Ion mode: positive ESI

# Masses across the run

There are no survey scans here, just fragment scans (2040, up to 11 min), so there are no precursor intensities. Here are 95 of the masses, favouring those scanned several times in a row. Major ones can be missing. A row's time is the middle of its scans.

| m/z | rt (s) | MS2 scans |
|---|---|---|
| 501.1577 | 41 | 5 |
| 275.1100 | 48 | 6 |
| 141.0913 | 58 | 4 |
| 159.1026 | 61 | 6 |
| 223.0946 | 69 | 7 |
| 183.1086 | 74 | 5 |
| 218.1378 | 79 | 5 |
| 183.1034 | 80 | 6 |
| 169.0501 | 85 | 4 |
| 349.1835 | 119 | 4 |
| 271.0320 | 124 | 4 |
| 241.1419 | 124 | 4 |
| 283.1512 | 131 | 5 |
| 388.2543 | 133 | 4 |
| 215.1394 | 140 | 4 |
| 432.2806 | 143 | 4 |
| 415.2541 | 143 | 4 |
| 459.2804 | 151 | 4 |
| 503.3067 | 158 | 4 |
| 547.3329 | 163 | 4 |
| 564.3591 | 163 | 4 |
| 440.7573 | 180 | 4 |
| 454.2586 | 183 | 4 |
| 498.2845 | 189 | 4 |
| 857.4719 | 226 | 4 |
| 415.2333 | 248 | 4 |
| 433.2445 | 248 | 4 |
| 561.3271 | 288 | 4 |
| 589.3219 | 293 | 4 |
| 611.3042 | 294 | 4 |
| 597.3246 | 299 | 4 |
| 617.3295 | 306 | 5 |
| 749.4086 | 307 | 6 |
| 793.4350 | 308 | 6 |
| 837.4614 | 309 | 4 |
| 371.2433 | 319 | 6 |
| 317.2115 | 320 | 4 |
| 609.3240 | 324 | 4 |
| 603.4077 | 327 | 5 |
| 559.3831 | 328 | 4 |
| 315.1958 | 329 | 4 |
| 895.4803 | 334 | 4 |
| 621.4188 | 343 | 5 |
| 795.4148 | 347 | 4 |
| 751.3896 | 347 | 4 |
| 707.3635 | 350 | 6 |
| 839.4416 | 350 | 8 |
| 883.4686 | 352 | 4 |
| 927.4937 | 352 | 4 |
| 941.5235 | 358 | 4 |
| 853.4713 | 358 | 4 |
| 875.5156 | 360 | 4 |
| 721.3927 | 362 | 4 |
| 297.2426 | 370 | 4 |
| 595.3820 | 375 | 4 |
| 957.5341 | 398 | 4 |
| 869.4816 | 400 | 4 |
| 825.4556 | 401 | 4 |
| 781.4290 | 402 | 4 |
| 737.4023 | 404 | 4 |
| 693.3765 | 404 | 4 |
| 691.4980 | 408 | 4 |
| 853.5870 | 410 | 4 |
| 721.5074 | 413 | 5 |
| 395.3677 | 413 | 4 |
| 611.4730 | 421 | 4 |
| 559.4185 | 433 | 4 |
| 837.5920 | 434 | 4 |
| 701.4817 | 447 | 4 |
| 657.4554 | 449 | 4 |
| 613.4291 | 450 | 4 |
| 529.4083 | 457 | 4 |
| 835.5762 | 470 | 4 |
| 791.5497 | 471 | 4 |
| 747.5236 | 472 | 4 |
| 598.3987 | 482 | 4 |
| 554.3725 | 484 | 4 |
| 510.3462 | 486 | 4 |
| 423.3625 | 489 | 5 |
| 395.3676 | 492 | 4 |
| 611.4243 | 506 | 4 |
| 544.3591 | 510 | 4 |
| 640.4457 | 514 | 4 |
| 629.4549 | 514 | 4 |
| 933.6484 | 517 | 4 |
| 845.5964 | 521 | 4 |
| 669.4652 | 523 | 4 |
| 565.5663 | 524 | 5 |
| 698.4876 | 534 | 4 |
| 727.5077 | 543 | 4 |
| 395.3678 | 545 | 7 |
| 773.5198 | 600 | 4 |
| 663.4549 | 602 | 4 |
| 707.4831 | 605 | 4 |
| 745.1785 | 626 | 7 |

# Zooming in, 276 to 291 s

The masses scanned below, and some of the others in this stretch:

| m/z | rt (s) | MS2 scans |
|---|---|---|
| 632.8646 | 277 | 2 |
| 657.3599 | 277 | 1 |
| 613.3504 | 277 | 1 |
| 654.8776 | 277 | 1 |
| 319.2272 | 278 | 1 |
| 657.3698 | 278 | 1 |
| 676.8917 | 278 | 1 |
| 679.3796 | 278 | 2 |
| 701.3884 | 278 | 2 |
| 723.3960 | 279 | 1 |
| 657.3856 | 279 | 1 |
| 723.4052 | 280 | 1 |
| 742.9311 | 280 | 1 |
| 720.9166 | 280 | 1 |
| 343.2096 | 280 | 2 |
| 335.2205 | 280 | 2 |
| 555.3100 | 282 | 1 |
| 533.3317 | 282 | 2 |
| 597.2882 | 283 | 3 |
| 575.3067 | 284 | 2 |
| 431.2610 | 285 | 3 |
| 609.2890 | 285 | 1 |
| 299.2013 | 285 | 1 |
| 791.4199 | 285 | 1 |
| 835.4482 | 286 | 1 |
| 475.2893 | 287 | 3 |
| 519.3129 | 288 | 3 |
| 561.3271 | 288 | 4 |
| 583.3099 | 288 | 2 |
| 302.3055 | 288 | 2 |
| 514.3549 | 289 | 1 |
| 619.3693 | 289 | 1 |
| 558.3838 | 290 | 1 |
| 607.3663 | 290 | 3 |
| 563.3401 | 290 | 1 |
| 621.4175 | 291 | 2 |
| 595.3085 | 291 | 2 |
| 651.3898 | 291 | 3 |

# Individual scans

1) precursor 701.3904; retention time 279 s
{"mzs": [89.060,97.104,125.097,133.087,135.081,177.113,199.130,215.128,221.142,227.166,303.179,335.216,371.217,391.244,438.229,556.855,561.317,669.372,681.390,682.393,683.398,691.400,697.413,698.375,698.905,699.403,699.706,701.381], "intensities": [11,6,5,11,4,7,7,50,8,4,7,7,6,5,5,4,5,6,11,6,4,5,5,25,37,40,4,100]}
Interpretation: Small ions: 135.081 C9H11O+, 89.060 C4H9O2+. Commonly read as 89.060 (polyethylene glycol unit), though other structures fit.

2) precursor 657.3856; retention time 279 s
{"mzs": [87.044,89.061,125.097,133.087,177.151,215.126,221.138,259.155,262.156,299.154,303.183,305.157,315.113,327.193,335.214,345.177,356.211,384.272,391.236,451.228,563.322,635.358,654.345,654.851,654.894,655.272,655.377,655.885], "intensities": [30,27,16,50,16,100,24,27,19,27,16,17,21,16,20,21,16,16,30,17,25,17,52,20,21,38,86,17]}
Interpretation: Small ions: 125.097 C8H13O+, 87.044 C4H7O2+.

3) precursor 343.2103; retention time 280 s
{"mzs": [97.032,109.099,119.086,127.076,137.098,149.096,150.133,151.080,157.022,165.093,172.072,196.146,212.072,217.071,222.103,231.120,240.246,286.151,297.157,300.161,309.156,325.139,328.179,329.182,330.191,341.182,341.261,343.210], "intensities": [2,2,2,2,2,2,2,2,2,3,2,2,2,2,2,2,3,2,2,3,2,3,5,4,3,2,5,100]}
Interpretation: Ion formula probably C16H32NaO6+. This ion alone may not settle the call.

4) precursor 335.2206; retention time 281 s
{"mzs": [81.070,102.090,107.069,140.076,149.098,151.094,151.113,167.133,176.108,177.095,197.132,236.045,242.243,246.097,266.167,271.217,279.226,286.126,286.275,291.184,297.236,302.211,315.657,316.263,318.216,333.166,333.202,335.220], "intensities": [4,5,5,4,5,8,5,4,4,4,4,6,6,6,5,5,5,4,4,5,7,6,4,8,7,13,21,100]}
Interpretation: Ion formula probably C20H31O4+. This scan alone may not settle the call.

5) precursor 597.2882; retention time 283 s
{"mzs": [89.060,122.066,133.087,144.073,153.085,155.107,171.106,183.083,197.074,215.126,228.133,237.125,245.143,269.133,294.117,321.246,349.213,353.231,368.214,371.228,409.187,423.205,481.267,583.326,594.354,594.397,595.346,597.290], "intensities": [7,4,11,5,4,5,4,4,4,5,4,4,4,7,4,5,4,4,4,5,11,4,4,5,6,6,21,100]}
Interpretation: Ion formula probably C28H46NaO12+. This scan alone may not settle the call.

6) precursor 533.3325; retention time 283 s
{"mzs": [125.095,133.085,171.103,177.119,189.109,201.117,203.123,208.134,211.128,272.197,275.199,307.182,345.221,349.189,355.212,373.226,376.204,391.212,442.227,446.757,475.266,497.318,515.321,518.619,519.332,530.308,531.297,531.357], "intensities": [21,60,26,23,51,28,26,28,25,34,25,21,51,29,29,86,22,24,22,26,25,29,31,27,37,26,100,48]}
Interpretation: Ion formula probably C27H49O10+. This scan alone may not settle the call.

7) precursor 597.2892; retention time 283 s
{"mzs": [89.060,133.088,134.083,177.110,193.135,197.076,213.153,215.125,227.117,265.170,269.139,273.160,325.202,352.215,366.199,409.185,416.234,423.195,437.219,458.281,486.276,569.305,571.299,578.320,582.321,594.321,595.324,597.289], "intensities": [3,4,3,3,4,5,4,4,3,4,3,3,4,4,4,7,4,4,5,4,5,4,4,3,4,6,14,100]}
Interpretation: Ion formula probably C28H46NaO12+. This scan alone may not settle the call.

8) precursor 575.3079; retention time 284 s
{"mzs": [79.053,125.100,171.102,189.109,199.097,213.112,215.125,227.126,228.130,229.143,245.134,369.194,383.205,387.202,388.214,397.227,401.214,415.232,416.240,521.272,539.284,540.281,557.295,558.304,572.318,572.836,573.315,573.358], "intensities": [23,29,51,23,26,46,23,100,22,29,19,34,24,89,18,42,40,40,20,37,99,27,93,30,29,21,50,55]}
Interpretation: Ion formula probably C28H47O12+.
Peaks:
  558.304: C28H46O11+•
  557.295: C28H45O11+
  539.284: C28H43O10+
  521.272: C28H41O9+
  416.240: C21H36O8+•
  415.232: C21H35O8+
  387.202: C19H31O8+
  383.205: C20H31O7+
  229.143: C12H21O4+
  227.126: C12H19O4+
  213.112: C11H17O4+
  199.097: C10H15O4+
  79.053: C6H7+

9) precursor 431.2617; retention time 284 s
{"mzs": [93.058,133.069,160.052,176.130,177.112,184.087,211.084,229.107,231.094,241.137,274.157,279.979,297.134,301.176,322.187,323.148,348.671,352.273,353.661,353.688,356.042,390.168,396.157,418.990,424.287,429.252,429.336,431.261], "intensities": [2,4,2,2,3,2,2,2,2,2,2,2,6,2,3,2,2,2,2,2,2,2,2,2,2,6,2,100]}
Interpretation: Ion formula probably C20H40NaO8+. This ion alone may not settle the call.

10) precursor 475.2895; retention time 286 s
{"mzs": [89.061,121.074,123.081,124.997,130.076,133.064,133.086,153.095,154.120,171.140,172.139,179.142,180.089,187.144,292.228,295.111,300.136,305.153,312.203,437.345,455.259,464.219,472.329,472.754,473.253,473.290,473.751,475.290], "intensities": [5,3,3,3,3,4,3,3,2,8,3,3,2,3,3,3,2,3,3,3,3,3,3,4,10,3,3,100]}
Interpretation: Not annotated.

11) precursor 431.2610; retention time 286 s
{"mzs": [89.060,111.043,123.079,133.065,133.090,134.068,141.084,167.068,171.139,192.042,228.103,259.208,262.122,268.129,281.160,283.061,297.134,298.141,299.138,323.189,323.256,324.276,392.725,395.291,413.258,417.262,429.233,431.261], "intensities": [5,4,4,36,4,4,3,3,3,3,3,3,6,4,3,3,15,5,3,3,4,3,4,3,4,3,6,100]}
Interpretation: Ion formula probably C20H40NaO8+. This ion alone may not settle the call.

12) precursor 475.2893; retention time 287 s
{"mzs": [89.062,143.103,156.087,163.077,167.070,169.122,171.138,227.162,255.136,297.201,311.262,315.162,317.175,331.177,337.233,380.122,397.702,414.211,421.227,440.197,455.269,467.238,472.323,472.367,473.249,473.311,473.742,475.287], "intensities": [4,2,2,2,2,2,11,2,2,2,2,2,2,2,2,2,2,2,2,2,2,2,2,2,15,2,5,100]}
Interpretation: Small ions: 171.138 C10H19O2+, 169.122 C10H17O2+, 167.070 C9H11O3+.

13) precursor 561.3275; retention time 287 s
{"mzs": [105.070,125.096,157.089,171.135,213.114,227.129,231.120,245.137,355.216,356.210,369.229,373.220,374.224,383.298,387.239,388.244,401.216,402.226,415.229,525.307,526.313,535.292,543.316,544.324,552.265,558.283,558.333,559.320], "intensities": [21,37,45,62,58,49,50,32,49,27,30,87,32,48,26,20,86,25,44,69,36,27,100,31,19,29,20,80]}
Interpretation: Mass differences fit H2O to 543.316. Small ions: 125.096 C8H13O+.

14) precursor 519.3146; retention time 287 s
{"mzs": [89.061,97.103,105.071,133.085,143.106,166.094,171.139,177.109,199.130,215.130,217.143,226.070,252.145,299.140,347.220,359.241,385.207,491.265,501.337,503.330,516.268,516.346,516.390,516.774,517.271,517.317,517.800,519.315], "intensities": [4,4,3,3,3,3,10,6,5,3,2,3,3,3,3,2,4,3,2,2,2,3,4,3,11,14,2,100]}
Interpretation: Ion formula probably C24H48NaO10+. This ion alone may not settle the call.

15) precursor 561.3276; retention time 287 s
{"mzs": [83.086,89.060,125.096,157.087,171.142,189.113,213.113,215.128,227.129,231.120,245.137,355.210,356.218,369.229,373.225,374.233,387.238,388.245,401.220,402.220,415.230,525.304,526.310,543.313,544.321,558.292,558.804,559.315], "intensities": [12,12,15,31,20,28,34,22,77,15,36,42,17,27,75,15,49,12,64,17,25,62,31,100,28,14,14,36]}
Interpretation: Ion formula probably C28H49O11+.

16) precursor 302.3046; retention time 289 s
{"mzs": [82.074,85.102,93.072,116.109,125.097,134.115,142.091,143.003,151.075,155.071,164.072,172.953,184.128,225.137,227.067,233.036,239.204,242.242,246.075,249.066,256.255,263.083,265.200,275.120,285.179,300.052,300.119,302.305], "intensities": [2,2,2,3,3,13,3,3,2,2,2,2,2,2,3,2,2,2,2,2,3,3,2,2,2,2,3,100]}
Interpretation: Ion formula probably C18H40NO2+.

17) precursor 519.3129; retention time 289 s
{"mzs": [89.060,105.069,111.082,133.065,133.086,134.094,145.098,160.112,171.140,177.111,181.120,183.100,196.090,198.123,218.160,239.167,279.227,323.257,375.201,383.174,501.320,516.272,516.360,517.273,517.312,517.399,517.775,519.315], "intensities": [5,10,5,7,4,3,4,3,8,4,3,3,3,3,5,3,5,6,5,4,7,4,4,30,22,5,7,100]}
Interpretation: Ion formula probably C24H48NaO10+. This ion alone may not settle the call.

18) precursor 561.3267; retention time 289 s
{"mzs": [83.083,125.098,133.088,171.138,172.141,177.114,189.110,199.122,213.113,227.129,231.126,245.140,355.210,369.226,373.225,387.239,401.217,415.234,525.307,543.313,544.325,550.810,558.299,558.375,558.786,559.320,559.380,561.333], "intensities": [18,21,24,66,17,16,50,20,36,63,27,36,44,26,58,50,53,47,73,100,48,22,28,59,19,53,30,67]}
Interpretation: Small ions: 171.138 C10H19O2+.

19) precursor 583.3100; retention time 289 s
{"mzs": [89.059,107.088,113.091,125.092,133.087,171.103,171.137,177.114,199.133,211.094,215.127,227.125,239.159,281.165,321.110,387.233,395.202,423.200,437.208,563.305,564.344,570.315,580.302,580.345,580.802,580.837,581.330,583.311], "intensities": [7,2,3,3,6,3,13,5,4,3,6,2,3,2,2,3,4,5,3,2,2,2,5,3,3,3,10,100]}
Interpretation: Ion formula probably C28H48NaO11+. This ion alone may not settle the call.

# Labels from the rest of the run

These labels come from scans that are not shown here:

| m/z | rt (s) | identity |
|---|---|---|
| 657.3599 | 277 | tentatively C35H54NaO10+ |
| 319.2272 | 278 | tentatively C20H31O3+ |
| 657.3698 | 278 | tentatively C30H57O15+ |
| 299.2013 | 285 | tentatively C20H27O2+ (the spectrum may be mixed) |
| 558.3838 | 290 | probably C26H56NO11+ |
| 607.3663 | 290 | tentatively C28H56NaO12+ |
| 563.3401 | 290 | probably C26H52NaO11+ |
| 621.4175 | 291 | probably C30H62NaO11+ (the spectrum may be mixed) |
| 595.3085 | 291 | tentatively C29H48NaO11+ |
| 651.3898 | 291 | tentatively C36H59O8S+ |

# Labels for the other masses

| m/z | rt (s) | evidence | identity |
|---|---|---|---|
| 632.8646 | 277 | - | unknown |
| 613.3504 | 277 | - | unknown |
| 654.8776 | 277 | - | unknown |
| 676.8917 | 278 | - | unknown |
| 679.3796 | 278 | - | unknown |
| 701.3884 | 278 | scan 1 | unknown |
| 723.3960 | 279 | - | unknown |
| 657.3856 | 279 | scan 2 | unknown |
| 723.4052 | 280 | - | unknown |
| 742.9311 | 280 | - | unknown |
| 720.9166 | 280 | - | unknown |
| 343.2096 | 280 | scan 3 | tentatively C16H32NaO6+ |
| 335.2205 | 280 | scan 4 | tentatively C20H31O4+ |
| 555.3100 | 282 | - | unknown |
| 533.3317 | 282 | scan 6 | tentatively C27H49O10+ |
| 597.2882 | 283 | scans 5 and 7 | tentatively C28H46NaO12+ |
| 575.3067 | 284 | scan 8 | tentatively C28H47O12+ |
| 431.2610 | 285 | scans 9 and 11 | tentatively C20H40NaO8+ |
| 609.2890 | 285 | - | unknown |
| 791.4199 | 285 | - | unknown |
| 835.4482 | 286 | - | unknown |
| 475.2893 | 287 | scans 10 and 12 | unknown |
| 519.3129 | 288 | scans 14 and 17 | tentatively C24H48NaO10+ |
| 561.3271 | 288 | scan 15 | tentatively C28H49O11+ |
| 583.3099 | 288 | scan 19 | tentatively C28H48NaO11+ |
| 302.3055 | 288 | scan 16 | tentatively C18H40NO2+ |
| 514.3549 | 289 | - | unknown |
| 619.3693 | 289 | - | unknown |